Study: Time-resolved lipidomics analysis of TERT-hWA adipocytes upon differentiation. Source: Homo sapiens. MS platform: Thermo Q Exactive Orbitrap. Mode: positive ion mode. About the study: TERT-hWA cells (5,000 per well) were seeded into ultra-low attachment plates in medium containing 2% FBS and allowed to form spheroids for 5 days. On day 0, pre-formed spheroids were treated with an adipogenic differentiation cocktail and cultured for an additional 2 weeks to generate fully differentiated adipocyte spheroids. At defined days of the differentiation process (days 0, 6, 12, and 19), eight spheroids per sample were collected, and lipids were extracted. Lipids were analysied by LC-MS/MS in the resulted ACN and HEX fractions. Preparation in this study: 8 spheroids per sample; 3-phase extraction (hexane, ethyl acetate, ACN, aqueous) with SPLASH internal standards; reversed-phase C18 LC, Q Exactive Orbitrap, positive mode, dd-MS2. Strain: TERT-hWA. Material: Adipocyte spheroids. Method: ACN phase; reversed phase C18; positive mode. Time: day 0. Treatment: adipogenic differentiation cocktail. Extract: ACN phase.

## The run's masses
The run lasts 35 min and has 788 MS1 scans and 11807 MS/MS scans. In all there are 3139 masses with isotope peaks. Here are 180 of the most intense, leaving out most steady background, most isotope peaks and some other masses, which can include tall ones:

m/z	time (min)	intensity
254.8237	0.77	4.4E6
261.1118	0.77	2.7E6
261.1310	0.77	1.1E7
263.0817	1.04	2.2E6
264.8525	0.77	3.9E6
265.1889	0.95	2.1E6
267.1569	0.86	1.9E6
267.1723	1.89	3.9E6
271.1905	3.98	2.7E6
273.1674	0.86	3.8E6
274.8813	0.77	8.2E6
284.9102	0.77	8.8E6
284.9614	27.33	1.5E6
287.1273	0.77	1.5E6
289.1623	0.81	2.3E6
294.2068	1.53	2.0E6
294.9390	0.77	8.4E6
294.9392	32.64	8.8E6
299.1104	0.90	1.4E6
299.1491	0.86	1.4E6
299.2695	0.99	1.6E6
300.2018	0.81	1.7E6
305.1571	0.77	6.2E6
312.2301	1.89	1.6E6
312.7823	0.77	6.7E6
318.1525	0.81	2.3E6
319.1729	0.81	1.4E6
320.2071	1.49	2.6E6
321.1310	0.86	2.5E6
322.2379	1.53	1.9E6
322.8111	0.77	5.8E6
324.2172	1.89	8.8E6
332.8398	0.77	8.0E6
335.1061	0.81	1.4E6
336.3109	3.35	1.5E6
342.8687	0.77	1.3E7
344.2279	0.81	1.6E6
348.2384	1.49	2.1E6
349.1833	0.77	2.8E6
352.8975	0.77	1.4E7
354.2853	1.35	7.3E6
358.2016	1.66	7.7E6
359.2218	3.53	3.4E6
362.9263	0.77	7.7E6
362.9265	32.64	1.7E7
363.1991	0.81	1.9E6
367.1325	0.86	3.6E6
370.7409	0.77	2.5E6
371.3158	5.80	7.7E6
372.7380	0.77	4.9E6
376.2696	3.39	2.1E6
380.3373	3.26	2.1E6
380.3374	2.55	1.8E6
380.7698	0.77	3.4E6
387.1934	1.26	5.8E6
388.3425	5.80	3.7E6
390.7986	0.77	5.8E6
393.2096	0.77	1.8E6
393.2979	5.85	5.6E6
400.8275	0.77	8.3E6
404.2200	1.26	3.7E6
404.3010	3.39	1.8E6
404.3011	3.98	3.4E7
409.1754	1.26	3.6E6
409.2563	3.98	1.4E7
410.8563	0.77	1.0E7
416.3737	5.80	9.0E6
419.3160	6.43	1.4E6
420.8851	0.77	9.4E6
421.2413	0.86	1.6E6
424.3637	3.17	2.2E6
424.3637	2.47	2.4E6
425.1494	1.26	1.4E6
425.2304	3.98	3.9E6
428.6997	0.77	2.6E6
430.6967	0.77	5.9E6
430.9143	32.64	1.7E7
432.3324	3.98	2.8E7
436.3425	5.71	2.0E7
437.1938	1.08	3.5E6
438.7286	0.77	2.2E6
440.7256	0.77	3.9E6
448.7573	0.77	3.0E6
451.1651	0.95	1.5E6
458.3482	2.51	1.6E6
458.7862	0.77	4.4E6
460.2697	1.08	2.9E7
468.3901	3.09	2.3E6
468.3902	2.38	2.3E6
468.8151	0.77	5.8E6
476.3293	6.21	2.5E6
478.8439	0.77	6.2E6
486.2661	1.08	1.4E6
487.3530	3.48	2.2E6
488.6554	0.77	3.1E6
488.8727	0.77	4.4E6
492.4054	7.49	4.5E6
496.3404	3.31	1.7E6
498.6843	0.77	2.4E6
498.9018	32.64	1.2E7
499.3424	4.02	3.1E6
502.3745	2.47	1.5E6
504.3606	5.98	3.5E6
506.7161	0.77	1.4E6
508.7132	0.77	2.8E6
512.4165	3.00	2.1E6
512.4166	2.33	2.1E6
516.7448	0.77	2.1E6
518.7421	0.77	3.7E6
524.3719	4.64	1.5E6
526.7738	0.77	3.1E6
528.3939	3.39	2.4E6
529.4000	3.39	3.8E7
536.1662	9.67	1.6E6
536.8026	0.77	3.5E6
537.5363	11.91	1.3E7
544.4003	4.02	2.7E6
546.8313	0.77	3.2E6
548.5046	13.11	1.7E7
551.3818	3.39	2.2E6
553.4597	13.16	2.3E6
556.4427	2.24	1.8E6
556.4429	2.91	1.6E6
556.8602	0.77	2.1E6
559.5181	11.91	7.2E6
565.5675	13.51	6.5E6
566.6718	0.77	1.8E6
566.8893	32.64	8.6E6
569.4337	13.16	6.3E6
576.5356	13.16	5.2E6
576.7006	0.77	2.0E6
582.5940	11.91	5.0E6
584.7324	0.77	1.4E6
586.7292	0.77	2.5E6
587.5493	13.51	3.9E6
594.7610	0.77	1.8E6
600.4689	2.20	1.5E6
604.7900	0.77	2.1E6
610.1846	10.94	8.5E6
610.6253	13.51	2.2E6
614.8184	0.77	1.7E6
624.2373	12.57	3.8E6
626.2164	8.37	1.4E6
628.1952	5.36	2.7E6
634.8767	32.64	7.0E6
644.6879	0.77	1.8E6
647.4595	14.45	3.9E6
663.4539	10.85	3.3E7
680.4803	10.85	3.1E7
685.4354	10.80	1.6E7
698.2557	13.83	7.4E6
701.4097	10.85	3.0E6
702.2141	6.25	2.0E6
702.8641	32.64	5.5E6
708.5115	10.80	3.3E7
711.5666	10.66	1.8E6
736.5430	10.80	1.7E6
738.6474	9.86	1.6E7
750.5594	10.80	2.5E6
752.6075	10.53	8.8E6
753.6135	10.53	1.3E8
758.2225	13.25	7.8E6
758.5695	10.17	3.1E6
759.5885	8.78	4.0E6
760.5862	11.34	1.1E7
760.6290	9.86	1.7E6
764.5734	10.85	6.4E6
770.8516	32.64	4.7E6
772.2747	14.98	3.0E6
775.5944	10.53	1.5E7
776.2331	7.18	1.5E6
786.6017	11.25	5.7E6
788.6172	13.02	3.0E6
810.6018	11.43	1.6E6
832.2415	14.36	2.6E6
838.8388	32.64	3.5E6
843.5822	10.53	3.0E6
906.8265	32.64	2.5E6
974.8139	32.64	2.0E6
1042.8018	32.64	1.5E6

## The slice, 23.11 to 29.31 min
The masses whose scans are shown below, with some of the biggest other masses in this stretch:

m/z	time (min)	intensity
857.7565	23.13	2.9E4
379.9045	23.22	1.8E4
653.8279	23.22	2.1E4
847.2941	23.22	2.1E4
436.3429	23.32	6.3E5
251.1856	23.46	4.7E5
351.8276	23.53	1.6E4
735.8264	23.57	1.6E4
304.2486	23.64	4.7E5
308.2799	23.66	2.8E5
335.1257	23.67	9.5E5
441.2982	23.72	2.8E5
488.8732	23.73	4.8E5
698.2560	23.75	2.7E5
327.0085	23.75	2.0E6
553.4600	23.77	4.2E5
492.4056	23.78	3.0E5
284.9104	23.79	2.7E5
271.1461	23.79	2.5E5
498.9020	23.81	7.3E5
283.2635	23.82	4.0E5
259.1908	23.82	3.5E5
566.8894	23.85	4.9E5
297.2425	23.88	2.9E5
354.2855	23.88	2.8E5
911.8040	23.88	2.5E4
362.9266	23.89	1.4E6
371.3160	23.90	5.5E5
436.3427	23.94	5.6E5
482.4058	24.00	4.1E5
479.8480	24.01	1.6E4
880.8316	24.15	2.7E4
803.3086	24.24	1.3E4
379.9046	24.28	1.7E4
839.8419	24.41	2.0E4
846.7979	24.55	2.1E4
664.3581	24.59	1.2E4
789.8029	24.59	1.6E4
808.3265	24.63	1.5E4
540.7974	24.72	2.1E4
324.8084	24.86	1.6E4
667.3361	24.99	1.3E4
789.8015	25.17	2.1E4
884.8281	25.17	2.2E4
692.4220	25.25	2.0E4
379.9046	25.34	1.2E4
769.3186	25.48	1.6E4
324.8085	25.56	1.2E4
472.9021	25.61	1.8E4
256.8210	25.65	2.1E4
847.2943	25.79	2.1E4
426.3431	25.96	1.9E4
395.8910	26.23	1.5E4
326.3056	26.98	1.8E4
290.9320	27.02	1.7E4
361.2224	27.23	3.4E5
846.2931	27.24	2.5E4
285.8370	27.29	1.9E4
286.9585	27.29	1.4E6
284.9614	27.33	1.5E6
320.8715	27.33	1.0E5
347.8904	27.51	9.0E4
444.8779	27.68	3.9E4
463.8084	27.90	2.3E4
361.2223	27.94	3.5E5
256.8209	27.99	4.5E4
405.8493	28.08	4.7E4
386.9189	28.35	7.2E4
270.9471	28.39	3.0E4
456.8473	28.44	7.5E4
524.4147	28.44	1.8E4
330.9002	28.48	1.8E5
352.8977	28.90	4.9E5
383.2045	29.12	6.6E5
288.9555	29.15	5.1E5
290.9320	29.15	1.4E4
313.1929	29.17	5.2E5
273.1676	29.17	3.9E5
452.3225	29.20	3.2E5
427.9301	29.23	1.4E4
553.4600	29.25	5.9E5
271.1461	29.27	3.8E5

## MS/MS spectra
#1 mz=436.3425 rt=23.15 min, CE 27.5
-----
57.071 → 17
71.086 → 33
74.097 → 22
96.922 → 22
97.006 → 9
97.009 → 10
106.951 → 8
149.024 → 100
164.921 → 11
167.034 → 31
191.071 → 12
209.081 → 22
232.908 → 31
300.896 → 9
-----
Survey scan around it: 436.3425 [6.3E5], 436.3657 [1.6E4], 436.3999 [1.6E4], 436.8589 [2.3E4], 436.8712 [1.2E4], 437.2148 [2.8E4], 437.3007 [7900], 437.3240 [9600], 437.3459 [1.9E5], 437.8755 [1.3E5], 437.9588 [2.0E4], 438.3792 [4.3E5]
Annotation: Ion formula C26H46NO4+; adduct and structure open. Estimated probability 1.00. Class: Benzene and substituted derivatives.
Annotated peaks:
57.071: C4H9+
71.086: C5H11+
149.024: C8H5O3+
167.034: C8H7O4+
191.071: C11H11O3+
209.081: C11H13O4+

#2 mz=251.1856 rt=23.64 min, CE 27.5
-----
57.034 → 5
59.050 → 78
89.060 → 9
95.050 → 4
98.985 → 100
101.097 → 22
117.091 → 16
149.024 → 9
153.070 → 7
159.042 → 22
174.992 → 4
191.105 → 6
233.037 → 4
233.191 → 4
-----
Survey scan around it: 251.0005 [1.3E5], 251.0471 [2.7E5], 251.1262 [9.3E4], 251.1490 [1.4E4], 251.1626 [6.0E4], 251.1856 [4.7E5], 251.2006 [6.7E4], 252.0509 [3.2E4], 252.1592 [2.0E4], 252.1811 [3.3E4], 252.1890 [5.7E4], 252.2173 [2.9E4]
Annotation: Ion C12H27O5+, likely [M+H]+ of C12H26O5; structure open. The spectrum may be mixed.

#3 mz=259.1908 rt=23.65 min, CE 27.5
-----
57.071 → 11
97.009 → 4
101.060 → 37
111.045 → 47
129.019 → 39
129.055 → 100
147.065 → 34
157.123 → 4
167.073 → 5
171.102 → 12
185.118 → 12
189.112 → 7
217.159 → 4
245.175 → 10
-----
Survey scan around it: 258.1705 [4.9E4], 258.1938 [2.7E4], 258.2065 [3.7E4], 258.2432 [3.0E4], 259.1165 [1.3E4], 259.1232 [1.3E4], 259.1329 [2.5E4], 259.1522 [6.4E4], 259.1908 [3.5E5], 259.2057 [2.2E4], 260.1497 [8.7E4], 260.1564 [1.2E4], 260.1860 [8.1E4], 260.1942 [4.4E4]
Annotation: Ion C14H27O4+, likely [M+H]+ of C14H26O4; structure open. Estimated probability 1.00. Class: Fatty Acyls.
Annotated peaks:
57.071: C4H9+
101.060: C5H9O2+
111.045: C6H7O2+
129.055: C6H9O3+
147.065: C6H11O4+
171.102: C9H15O3+ (loss of C5H12O)
185.118: C10H17O3+ (loss of C4H10O)
189.112: C9H17O4+ (loss of C5H10)
245.175: C13H25O4+ (loss of CH2)

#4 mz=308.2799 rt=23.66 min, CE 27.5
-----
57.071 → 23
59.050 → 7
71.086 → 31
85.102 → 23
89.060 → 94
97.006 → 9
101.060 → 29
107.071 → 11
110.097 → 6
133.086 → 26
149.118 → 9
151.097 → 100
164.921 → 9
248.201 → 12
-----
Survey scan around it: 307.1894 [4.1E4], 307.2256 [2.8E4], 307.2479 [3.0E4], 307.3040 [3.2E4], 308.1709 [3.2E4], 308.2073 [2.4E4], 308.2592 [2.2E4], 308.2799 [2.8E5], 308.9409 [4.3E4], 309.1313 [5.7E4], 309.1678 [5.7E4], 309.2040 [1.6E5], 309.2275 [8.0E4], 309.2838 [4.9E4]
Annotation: Tentatively 2-[2-(2-decoxyethoxy)ethoxy]ethanol, CCCCCCCCCCOCCOCCOCCO or a related isomer (C16H34O4, [M+NH4]+). Estimated probability 0.51. Class: Organooxygen compounds.
Annotated peaks:
57.071: C4H9+
59.050: C3H7O+
71.086: C5H11+
85.102: C6H13+
101.060: C5H9O2+
107.071: C4H11O3+
149.118: C7H17O3+
151.097: C6H15O4+
Candidates for C16H34O4 [M+NH4]+, with the chance of each:
2-[2-(2-decoxyethoxy)ethoxy]ethanol, CCCCCCCCCCOCCOCCOCCO 39%
2-[2-(2-decan-2-yloxyethoxy)ethoxy]ethanol, CCCCCCCCC(C)OCCOCCOCCO 18%
something else 43%

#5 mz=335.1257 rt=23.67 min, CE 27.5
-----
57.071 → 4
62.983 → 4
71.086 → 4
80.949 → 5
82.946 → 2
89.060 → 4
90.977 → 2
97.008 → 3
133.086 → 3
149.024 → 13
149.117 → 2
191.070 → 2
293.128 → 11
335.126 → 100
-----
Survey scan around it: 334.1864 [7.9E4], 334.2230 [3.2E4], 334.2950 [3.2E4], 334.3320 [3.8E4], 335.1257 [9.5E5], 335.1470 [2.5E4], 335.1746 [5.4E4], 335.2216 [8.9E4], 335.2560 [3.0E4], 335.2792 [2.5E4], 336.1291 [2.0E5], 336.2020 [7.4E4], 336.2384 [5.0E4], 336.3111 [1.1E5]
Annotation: Ion formula C19H20NaO4+; adduct and structure open. Another ion of the same compound would help confirm this.

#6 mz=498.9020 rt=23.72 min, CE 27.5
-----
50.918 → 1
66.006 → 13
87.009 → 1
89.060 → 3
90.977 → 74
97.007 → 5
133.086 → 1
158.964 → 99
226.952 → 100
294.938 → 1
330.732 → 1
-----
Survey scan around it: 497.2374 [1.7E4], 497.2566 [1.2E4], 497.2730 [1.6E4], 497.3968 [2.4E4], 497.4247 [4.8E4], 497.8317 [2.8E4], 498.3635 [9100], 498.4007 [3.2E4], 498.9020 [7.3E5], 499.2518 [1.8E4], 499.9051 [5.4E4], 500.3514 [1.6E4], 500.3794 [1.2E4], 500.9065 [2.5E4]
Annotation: Likely salt cluster ion. Estimated probability 0.96.

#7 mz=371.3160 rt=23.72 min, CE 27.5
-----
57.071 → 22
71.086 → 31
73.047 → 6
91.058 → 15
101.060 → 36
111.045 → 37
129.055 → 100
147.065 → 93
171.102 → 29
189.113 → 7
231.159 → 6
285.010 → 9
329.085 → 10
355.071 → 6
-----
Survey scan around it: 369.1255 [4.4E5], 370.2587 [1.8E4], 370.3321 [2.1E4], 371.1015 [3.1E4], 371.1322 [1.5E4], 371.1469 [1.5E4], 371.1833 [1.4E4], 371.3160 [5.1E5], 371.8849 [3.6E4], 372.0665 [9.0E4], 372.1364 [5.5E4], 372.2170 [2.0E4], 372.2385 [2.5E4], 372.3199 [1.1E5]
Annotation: Likely Di(2-ethylhexyl) adipate, CCCCC(CC)COC(=O)CCCCC(=O)OCC(CC)CCCC (C22H42O4, [M+H]+). Estimated probability 0.86. Class: Fatty Acyls.
Annotated peaks:
57.071: C4H9+ (piece *CCCC)
71.086: C5H11+
101.060: C5H9O2+
111.045: C6H7O2+
129.055: C6H9O3+
147.065: C6H11O4+
171.102: C9H15O3+
189.113: C9H17O4+
231.159: C12H23O4+
Candidates for C22H42O4 [M+H]+, with the chance of each:
Di(2-ethylhexyl) adipate, CCCCC(CC)COC(=O)CCCCC(=O)OCC(CC)CCCC 86%
something else 14%

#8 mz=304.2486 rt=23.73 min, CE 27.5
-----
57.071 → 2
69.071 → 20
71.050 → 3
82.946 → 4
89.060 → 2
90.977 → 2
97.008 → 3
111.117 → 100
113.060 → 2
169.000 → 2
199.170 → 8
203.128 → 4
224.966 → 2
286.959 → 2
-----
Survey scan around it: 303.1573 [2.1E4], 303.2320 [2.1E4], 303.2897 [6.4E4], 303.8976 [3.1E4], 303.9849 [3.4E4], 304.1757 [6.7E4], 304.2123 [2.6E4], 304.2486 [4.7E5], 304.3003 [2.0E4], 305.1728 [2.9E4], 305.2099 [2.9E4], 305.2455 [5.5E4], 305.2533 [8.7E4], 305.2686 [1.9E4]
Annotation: Likely 2,2,4-Trimethyl-1,3-pentadienol diisobutyrate, CC(C)C(=O)OCC(C)(C)C(OC(=O)C(C)C)C(C)C (C16H30O4, [M+NH4]+). Estimated probability 0.88. Class: Carboxylic acids and derivatives.
Annotated peaks:
69.071: C5H9+
111.117: C8H15+
199.170: C12H23O2+
203.128: C10H19O4+
Candidates for C16H30O4 [M+NH4]+, with the chance of each:
2,2,4-Trimethyl-1,3-pentadienol diisobutyrate, CC(C)C(=O)OCC(C)(C)C(OC(=O)C(C)C)C(C)C 88%
(3-butanoyloxy-2,2,4-trimethylpentyl) butanoate, CCCC(=O)OCC(C)(C)C(OC(=O)CCC)C(C)C 4%
something else 8%

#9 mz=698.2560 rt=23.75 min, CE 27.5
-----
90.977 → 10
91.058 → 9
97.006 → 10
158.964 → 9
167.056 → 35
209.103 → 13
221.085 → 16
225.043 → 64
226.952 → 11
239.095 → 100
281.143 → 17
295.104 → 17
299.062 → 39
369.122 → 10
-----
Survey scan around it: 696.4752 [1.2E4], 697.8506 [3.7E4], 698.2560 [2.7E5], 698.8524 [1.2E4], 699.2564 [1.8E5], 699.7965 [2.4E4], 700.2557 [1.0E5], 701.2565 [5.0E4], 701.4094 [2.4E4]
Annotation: Likely siloxane background ion. Estimated probability 0.95.

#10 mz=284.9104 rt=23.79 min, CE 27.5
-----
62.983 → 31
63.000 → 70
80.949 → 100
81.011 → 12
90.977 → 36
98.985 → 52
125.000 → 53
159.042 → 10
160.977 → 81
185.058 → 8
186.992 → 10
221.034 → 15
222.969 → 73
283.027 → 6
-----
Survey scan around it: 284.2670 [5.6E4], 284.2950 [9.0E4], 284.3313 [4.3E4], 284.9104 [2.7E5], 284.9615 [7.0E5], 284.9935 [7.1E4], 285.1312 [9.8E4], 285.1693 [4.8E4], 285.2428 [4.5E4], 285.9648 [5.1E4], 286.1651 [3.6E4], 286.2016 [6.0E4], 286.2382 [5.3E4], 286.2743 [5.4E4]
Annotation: Likely inorganic or metal-containing ion. A better scan would help confirm this. Estimated probability 0.78. The spectrum may be mixed.

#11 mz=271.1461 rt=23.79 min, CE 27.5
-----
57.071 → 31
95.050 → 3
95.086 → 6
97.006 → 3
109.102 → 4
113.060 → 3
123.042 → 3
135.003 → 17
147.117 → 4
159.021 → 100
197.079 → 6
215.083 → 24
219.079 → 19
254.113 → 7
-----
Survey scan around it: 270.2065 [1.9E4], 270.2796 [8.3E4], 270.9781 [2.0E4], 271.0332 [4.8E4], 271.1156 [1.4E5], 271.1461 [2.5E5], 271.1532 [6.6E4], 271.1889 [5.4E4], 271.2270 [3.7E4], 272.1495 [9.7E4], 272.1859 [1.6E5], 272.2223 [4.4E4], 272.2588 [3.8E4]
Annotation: Fragments with one fitting formula: 95.086 C7H11+. No confident formula. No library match. The spectrum may be mixed.

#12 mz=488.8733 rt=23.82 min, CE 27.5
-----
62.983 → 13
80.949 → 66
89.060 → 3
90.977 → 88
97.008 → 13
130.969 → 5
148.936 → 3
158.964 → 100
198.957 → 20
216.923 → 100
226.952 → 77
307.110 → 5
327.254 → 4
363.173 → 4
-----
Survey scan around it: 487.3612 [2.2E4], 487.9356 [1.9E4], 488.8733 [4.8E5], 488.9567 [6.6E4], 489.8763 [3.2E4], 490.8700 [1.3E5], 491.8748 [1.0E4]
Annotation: Likely inorganic or metal-containing ion. Estimated probability 0.80.

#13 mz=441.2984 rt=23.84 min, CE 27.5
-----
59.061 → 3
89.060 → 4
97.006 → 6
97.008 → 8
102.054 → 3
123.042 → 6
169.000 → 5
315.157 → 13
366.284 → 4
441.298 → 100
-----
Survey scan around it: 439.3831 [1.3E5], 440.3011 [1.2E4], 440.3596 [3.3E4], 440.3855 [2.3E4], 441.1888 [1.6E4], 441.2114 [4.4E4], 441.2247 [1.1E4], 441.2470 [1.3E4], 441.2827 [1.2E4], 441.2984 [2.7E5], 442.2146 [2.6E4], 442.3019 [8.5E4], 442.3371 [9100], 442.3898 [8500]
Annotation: Likely Diisononyl phthalate, CC(C)CCCCCCOC(=O)c1ccccc1C(=O)OCCCCCCC(C)C or a close isomer (C26H42O4, [M+Na]+). Estimated probability 0.76. Class: Benzene and substituted derivatives.
Annotated peaks:
123.042: C5H8NaO2+
315.157: C17H24NaO4+
441.298: C26H42NaO4+ (precursor)
Candidates for C26H42O4 [M+Na]+, with the chance of each:
Diisononyl phthalate, CC(C)CCCCCCOC(=O)c1ccccc1C(=O)OCCCCCCC(C)C 25%
Dinonyl phthalate, CCCCCCCCCOC(=O)c1ccccc1C(=O)OCCCCCCCCC 17%
Bis(3,5,5-trimethylhexyl) phthalate, CC(CCOC(=O)c1ccccc1C(=O)OCCC(C)CC(C)(C)C)CC(C)(C)C 16%
bis(2,4-dimethylheptyl) benzene-1,2-dicarboxylate, CCCC(C)CC(C)COC(=O)c1ccccc1C(=O)OCC(C)CC(C)CCC 3%
something else 39%

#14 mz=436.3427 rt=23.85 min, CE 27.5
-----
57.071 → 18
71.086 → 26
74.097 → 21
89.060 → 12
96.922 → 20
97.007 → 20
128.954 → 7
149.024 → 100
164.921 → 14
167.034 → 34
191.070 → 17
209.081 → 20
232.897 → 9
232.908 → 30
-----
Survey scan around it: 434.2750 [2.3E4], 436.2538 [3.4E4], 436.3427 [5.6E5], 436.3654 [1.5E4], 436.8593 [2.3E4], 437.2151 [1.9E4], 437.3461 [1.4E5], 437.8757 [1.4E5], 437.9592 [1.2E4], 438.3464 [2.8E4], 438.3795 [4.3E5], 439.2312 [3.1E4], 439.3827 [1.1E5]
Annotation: Ion formula C26H46NO4+; adduct and structure open. Estimated probability 1.00. Class: Benzene and substituted derivatives.
Annotated peaks:
57.071: C4H9+
71.086: C5H11+
149.024: C8H5O3+
167.034: C8H7O4+
191.070: C11H11O3+
209.081: C11H13O4+

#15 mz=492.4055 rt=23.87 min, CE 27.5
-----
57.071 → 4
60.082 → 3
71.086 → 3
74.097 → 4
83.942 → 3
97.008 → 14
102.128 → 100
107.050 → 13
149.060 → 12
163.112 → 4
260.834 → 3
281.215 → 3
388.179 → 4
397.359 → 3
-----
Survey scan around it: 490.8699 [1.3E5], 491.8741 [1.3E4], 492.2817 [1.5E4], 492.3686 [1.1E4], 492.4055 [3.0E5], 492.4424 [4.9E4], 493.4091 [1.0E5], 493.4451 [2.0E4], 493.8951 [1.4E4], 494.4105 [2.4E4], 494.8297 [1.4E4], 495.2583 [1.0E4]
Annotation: Best ion formula, uncertain: C30H54NO4+. Estimated probability 0.88.
Annotated peaks:
107.050: C7H7O+
149.060: C9H9O2+
163.112: C11H15O+

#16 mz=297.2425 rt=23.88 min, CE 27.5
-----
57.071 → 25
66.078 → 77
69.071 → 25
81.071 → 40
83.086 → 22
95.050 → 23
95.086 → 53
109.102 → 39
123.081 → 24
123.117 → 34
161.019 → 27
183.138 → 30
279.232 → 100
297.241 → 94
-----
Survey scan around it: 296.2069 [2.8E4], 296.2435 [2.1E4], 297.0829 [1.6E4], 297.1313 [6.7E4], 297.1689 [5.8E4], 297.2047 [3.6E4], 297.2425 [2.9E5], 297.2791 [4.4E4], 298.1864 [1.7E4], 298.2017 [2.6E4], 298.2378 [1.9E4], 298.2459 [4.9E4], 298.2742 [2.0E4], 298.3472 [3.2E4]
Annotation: Precursor loses H2O to 279.232. Fragments with one fitting formula: 123.117 C9H15+, 123.081 C8H11O+, 109.102 C8H13+, 95.086 C7H11+, 95.050 C6H7O+. No confident formula. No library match.

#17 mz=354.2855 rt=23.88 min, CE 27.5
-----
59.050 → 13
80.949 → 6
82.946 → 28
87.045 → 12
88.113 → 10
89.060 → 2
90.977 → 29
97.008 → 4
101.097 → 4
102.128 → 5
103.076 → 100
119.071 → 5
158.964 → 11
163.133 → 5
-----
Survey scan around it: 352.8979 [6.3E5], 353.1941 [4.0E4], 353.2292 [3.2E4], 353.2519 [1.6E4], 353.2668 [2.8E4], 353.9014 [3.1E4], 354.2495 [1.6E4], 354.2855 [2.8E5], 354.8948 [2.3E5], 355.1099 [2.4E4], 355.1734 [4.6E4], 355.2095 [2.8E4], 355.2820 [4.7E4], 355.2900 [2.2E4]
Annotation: [M+NH4]+ of C17H36O6; best candidate, uncertain: CCCCOCCOCCOCOCCOCCOCCCC. Estimated probability 0.61.
Annotated peaks:
59.050: C3H7O+
87.045: C4H7O2+
101.097: C6H13O+
103.076: C5H11O2+
119.071: C5H11O3+
163.133: C8H19O3+
Candidates for C17H36O6 [M+NH4]+, with the chance of each:
CCCCOCCOCCOCOCCOCCOCCCC 61%
something else 39%

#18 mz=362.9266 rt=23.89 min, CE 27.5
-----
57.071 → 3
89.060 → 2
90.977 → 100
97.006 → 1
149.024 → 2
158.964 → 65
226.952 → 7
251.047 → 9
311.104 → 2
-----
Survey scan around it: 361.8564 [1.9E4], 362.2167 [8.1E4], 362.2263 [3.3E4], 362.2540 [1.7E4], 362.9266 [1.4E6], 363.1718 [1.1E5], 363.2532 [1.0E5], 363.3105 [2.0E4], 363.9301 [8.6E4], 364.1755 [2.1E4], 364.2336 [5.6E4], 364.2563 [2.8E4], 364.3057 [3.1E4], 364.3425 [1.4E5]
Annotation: Likely salt cluster ion. Estimated probability 0.94.

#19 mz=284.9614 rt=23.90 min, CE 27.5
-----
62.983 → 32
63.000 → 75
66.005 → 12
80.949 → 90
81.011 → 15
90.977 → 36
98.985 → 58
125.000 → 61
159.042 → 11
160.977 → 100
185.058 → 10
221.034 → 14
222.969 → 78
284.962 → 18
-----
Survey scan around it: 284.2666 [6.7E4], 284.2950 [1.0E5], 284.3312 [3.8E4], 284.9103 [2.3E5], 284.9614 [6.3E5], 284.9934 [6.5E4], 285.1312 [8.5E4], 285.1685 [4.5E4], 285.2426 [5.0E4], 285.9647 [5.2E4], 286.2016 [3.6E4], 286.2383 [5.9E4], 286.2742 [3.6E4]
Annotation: Best structure, with high confidence: Tris(2-chloroethyl) phosphate, O=P(OCCCl)(OCCCl)OCCCl (C6H12Cl3O4P, [M+H]+). Estimated probability 0.99. Class: Organic phosphoric acids and derivatives.
Candidates for C6H12Cl3O4P [M+H]+, with the chance of each:
Tris(2-chloroethyl) phosphate, O=P(OCCCl)(OCCCl)OCCCl 99%
something else 1%

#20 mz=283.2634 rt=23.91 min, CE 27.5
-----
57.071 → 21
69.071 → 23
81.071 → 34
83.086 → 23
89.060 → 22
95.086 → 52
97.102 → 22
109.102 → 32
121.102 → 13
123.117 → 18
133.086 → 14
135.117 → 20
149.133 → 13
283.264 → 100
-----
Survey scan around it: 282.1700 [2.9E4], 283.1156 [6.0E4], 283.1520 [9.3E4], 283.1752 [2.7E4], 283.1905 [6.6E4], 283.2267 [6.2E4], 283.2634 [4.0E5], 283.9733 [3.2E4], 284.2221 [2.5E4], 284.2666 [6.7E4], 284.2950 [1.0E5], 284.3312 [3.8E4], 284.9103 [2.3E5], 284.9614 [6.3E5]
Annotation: Ion C18H35O2+, likely [M+H]+ of C18H34O2; structure open. Estimated probability 0.80.
Annotated peaks:
57.071: C4H9+
69.071: C5H9+
81.071: C6H9+
83.086: C6H11+
95.086: C7H11+
97.102: C7H13+
109.102: C8H13+
121.102: C9H13+
123.117: C9H15+
135.117: C10H15+
149.133: C11H17+
283.264: C18H35O2+ (precursor)

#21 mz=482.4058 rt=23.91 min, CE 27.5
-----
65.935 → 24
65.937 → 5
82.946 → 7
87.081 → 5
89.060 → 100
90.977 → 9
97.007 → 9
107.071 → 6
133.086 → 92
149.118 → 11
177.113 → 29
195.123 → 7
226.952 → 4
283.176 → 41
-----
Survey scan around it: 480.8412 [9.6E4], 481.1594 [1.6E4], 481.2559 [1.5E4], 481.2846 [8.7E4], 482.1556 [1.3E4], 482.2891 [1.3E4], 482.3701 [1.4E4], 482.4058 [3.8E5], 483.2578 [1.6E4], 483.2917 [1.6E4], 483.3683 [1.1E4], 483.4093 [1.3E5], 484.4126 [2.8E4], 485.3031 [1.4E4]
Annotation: Ion C25H56NO7+, likely [M+NH4]+ of C25H52O7; structure open. Estimated probability 0.89. Class: Organooxygen compounds.
Annotated peaks:
87.081: C5H11O+
107.071: C4H11O3+
149.118: C7H17O3+
195.123: C8H19O5+
283.176: C12H27O7+
Candidates for C25H52O7 [M+NH4]+, with the chance of each:
CCCCCCCCCCCCCOCCOCCOCCOCCOCCOCCO 27%
CCCCCCCCCCCC(C)OCCOCCOCCOCCOCCOCCO (in silico) 8%
something else 65%

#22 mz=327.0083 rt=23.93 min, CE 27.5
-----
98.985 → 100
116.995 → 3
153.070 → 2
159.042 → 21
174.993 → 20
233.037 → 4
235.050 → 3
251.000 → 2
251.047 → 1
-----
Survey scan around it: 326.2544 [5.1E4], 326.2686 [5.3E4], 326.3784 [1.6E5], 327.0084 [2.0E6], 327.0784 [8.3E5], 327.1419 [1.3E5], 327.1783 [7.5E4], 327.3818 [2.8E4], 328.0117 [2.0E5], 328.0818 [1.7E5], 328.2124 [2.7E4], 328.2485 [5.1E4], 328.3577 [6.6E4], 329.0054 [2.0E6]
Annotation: Best ion formula, uncertain: C9H19Cl3O4P+.

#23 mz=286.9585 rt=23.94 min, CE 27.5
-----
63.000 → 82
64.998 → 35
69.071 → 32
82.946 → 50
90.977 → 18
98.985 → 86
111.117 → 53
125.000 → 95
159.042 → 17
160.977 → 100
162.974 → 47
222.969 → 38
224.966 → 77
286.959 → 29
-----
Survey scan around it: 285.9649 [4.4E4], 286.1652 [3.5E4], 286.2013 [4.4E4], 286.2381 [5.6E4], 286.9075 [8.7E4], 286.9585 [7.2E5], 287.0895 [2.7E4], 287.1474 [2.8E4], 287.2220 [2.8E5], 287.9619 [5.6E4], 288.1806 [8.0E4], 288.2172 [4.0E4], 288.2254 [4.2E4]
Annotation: Best structure, with high confidence: Tris(2-chloroethyl) phosphate, O=P(OCCCl)(OCCCl)OCCCl (C6H12Cl3O4P, [M+H]+). What was isolated is the M+2 isotope of that ion. Estimated probability 0.92.

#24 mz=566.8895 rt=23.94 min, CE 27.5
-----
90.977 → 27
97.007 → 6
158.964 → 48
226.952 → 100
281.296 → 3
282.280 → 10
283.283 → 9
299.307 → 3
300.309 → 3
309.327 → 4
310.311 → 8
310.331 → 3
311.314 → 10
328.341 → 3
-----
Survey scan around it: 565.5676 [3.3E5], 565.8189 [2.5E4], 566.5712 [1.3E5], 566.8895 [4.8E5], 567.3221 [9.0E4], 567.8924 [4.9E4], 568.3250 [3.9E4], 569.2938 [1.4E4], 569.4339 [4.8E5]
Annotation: Likely salt cluster ion. Estimated probability 0.82.

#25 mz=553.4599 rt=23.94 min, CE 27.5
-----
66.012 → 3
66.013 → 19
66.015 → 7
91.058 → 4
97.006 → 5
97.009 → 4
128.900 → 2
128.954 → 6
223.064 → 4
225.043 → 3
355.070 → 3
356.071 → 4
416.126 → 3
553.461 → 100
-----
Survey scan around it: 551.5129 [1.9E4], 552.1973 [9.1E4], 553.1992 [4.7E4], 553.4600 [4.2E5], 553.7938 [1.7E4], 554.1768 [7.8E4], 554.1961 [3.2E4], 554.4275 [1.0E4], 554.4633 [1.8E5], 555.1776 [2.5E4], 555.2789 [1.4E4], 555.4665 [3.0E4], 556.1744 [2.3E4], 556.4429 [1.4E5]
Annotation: Ion formula C35H62NaO3+; adduct and structure open. Another ion of the same compound would help confirm this.

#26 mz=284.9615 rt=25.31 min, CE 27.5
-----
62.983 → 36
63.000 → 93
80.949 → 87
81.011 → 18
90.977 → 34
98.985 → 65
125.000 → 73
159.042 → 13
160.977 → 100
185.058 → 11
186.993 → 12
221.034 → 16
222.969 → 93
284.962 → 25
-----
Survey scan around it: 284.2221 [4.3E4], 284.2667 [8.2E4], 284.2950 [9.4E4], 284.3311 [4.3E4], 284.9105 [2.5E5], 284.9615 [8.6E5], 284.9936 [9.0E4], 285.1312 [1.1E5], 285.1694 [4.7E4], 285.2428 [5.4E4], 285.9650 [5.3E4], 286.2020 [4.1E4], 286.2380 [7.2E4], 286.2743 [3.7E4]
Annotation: Best structure, with high confidence: Tris(2-chloroethyl) phosphate, O=P(OCCCl)(OCCCl)OCCCl (C6H12Cl3O4P, [M+H]+). Estimated probability 0.99. Class: Organic phosphoric acids and derivatives.
Candidates for C6H12Cl3O4P [M+H]+, with the chance of each:
Tris(2-chloroethyl) phosphate, O=P(OCCCl)(OCCCl)OCCCl 99%
something else 1%

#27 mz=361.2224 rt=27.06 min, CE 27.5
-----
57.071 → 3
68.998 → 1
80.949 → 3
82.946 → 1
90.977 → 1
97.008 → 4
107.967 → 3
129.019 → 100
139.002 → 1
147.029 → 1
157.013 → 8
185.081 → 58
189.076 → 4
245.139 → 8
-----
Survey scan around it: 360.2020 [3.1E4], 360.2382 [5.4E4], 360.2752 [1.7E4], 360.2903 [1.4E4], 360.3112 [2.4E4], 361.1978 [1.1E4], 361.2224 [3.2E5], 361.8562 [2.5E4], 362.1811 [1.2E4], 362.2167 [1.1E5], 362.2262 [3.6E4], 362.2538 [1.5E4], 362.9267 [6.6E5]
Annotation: C18H32O7, seen as [M+H]+. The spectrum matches Tributyl citrate, CCCCOC(=O)CC(O)(CC(=O)OCCCC)C(=O)OCCCC (MSI level 2). Class: Carboxylic acids and derivatives.
Annotated peaks:
57.071: C4H9+ (piece *CCCC)
68.998: C3HO2+
129.019: C5H5O4+
157.013: C6H5O5+
185.081: C9H13O4+

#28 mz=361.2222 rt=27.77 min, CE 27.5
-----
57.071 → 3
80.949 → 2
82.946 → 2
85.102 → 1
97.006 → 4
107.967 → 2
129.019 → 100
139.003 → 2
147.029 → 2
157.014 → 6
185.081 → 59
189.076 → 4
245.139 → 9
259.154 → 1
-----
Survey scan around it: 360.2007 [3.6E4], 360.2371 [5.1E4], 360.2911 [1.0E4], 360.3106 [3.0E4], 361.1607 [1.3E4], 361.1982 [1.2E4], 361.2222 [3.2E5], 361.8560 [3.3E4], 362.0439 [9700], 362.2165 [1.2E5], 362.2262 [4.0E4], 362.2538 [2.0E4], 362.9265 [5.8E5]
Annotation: Tributyl citrate, C18H32O7, [M+H]+, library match (level 2). SMILES C(CC)COC(=O)CC(O)(CC(=O)OCCCC)C(=O)OCCCC. Compound class: Carboxylic acids and derivatives.
Annotated peaks:
57.071: C4H9+ (piece *CCCC)
129.019: C5H5O4+
157.014: C6H5O5+
185.081: C9H13O4+

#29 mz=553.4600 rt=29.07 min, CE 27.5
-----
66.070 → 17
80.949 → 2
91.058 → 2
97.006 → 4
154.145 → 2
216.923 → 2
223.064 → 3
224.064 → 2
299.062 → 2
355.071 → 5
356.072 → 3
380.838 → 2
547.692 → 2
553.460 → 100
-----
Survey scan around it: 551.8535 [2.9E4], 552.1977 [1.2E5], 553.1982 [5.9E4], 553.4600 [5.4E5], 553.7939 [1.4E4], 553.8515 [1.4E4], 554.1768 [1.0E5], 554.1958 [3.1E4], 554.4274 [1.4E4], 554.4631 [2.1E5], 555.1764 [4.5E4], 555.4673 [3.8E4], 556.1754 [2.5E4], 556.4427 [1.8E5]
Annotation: Ion formula C35H62NaO3+; adduct and structure open. Another ion of the same compound would help confirm this.

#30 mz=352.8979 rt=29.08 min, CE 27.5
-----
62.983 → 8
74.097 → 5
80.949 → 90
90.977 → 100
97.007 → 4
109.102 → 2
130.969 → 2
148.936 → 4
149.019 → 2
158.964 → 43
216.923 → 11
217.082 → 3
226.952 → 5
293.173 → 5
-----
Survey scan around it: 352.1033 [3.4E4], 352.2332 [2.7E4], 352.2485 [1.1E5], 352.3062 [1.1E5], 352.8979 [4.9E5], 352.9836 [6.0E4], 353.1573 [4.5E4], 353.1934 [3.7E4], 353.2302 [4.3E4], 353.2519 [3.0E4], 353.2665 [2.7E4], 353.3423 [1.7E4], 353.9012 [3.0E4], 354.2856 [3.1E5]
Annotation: Likely inorganic or metal-containing ion. Estimated probability 0.80.

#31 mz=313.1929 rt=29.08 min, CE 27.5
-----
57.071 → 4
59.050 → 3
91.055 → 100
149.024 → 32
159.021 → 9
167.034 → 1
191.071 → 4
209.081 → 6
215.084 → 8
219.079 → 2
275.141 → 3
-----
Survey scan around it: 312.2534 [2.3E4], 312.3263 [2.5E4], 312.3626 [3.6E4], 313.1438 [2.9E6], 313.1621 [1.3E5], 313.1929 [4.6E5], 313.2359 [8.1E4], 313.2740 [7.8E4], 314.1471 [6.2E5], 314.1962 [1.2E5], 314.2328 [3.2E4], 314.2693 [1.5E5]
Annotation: Fragments with one fitting formula: 91.055 C7H7+. Tentative formulas, best first: C17H30O3P+, score 0.30. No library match. The spectrum may be mixed.

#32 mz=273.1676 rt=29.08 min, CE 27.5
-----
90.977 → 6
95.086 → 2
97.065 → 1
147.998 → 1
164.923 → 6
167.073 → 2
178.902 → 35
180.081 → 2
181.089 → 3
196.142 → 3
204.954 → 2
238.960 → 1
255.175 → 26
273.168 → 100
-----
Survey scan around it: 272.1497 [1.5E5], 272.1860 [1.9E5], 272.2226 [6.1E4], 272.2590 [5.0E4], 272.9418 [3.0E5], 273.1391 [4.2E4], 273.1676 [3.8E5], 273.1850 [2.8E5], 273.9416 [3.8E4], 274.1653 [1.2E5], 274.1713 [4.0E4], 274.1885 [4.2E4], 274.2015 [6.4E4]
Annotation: Ion formula C12H26NaO5+; adduct and structure open. Another ion of the same compound would help confirm this. The spectrum may be mixed.

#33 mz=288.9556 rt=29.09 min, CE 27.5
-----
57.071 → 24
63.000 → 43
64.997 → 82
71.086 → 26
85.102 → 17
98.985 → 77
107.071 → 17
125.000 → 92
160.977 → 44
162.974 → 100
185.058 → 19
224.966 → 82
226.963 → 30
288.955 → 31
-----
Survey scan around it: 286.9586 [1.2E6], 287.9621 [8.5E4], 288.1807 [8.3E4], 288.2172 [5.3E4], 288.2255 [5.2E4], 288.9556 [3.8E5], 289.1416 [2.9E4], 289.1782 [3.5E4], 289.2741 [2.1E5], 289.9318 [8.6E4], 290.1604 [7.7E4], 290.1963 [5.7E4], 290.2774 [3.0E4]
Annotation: Fragments with one fitting formula: 85.102 C6H13+. No confident formula. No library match. The spectrum may be mixed.

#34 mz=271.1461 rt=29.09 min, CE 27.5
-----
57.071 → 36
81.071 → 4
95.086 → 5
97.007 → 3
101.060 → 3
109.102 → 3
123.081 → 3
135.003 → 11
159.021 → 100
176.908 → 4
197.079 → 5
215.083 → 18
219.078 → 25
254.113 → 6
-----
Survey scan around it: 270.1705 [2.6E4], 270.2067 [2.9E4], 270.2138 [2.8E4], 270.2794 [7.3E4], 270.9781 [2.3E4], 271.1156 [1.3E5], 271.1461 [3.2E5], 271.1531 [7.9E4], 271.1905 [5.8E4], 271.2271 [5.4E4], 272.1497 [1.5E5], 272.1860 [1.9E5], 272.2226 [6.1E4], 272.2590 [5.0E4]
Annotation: Fragments with one fitting formula: 95.086 C7H11+. No confident formula. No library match. The spectrum may be mixed.

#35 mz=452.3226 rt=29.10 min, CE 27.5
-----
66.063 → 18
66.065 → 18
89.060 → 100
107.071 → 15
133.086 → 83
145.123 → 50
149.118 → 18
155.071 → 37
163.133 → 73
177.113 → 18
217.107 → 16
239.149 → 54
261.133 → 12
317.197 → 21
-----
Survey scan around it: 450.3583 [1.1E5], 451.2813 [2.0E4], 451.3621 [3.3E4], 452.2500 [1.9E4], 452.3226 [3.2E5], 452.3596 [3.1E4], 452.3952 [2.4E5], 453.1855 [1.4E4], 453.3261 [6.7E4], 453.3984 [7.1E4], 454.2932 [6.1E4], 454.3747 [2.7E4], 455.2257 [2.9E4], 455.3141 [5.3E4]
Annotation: Likely Bis[2-(2-butoxyethoxy)ethyl] hexandioate, CCCCOCCOCCOC(=O)CCCCC(=O)OCCOCCOCCCC (C22H42O8, [M+NH4]+). Estimated probability 0.71.
Annotated peaks:
89.060: C4H9O2+
107.071: C4H11O3+
133.086: C6H13O3+
145.123: C8H17O2+ (piece *CCOCCOCCCC)
149.118: C7H17O3+
155.071: C8H11O3+
163.133: C8H19O3+ (piece *OCCOCCOCCCC)
177.113: C8H17O4+
217.107: C10H17O5+
239.149: C10H23O6+
Candidates for C22H42O8 [M+NH4]+, with the chance of each:
Bis[2-(2-butoxyethoxy)ethyl] hexandioate, CCCCOCCOCCOC(=O)CCCCC(=O)OCCOCCOCCCC 71%
something else 29%

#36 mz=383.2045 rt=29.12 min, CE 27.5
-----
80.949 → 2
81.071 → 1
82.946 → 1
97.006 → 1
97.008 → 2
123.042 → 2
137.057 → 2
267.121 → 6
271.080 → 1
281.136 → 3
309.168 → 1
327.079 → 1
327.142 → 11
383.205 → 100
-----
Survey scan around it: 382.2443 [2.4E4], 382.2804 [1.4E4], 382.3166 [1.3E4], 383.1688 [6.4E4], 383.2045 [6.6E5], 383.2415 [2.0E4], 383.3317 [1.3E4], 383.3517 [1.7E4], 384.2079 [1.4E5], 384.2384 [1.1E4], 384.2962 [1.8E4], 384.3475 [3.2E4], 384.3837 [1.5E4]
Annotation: Likely Tributyl citrate, CCCCOC(=O)CC(O)(CC(=O)OCCCC)C(=O)OCCCC (C18H32O7, [M+Na]+). Estimated probability 0.82. Class: Carboxylic acids and derivatives.
Annotated peaks:
81.071: C6H9+
123.042: C5H8NaO2+
137.057: C6H10NaO2+
267.121: C12H20NaO5+
271.080: C10H16NaO7+
281.136: C13H22NaO5+
309.168: C15H26NaO5+ (loss of C3H6O2)
327.142: C14H24NaO7+ (loss of C4H8)
383.205: C18H32NaO7+ (precursor)
Candidates for C18H32O7 [M+Na]+, with the chance of each:
Tributyl citrate, CCCCOC(=O)CC(O)(CC(=O)OCCCC)C(=O)OCCCC 82%
tris(2-methylpropyl) 2-hydroxypropane-1,2,3-tricarboxylate, CC(C)COC(=O)CC(O)(CC(=O)OCC(C)C)C(=O)OCC(C)C 5%
something else 13%

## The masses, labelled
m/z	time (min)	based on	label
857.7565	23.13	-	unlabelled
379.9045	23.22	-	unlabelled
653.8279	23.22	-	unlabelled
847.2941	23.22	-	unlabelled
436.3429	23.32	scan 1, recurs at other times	C26H46NO4+ (perhaps background, or a peak's tail)
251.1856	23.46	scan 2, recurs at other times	probably C12H26O5 [M+H]+ (the spectrum may be mixed) (perhaps background, or a peak's tail)
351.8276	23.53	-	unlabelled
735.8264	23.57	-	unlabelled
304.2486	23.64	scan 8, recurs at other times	likely 2,2,4-Trimethyl-1,3-pentadienol diisobutyrate, C16H30O4 [M+NH4]+, usually a lab contaminant (perhaps background, or a peak's tail)
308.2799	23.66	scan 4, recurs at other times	tentatively 2-[2-(2-decoxyethoxy)ethoxy]ethanol or an isomer, C16H34O4 [M+NH4]+, usually a lab contaminant (perhaps background, or a peak's tail)
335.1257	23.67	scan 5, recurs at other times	probably C19H20NaO4+ (perhaps background, or a peak's tail)
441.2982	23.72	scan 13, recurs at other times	likely Diisononyl phthalate or an isomer, C26H42O4 [M+Na]+, usually a lab contaminant (perhaps background, or a peak's tail)
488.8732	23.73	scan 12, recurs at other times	probably an inorganic or metal-containing ion (perhaps background, or a peak's tail)
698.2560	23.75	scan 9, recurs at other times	probably a siloxane background ion (perhaps background, or a peak's tail)
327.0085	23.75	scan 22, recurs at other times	tentatively C9H19Cl3O4P+ (perhaps background, or a peak's tail)
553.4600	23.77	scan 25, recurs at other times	probably C35H62NaO3+ (perhaps background, or a peak's tail)
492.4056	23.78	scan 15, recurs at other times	tentatively C30H54NO4+ (perhaps background, or a peak's tail)
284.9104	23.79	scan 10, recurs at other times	probably an inorganic or metal-containing ion (perhaps background, or a peak's tail)
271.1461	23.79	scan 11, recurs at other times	unlabelled (perhaps background, or a peak's tail)
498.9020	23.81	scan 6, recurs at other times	probably a salt cluster ion (perhaps background, or a peak's tail)
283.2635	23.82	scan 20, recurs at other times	probably C18H34O2 [M+H]+ (perhaps background, or a peak's tail)
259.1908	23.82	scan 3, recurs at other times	probably C14H26O4 [M+H]+ (perhaps background, or a peak's tail)
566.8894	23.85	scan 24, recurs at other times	probably a salt cluster ion (perhaps background, or a peak's tail)
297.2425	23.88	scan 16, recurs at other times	unlabelled (perhaps background, or a peak's tail)
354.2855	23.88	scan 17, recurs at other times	tentatively CCCCOCCOCCOCOCCOCCOCCCC, C17H36O6 [M+NH4]+, usually a lab contaminant (perhaps background, or a peak's tail)
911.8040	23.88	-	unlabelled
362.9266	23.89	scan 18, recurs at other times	probably a salt cluster ion (perhaps background, or a peak's tail)
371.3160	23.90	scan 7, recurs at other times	likely Di(2-ethylhexyl) adipate, C22H42O4 [M+H]+, usually a lab contaminant (perhaps background, or a peak's tail)
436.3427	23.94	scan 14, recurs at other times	C26H46NO4+ (perhaps background, or a peak's tail)
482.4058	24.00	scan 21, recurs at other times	probably C25H52O7 [M+NH4]+ (perhaps background, or a peak's tail)
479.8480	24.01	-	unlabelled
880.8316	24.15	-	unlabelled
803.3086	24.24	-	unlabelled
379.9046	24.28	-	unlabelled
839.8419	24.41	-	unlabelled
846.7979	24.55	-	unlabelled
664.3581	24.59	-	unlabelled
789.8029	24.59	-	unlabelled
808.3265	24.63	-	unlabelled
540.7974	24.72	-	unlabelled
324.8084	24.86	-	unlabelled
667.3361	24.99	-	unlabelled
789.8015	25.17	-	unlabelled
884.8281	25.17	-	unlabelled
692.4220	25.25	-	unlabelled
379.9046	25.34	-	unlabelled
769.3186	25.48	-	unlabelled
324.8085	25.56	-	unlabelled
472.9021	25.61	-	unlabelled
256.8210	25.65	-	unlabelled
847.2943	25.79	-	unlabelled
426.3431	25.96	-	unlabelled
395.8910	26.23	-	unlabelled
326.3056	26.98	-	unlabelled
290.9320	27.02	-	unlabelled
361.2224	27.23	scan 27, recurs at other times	putatively Tributyl citrate, C18H32O7 [M+H]+, usually a lab contaminant (perhaps background, or a peak's tail)
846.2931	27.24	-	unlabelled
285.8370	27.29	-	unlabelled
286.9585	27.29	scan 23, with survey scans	probably an isotope peak of 284.9614
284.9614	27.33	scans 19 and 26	Tris(2-chloroethyl) phosphate, C6H12Cl3O4P [M+H]+, usually a lab contaminant
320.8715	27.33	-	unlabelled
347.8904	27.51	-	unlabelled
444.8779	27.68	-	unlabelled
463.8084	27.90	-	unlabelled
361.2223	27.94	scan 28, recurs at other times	putatively Tributyl citrate, C18H32O7 [M+H]+, usually a lab contaminant (perhaps background, or a peak's tail)
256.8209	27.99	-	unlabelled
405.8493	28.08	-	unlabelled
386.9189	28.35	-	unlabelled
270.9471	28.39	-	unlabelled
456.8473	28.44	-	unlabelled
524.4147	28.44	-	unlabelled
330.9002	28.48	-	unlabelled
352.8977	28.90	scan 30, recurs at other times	probably an inorganic or metal-containing ion (perhaps background, or a peak's tail)
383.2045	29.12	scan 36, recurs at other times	likely Tributyl citrate, C18H32O7 [M+Na]+, usually a lab contaminant (perhaps background, or a peak's tail)
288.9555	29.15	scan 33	unlabelled
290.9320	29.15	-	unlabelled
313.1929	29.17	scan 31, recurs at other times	unlabelled (perhaps background, or a peak's tail)
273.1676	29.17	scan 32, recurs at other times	probably C12H26NaO5+ (the spectrum may be mixed) (perhaps background, or a peak's tail)
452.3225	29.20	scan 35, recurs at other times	likely Bis[2-(2-butoxyethoxy)ethyl] hexandioate, C22H42O8 [M+NH4]+, usually a lab contaminant (perhaps background, or a peak's tail)
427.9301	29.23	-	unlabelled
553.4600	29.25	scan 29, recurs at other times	probably C35H62NaO3+ (perhaps background, or a peak's tail)
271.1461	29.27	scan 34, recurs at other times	unlabelled (perhaps background, or a peak's tail)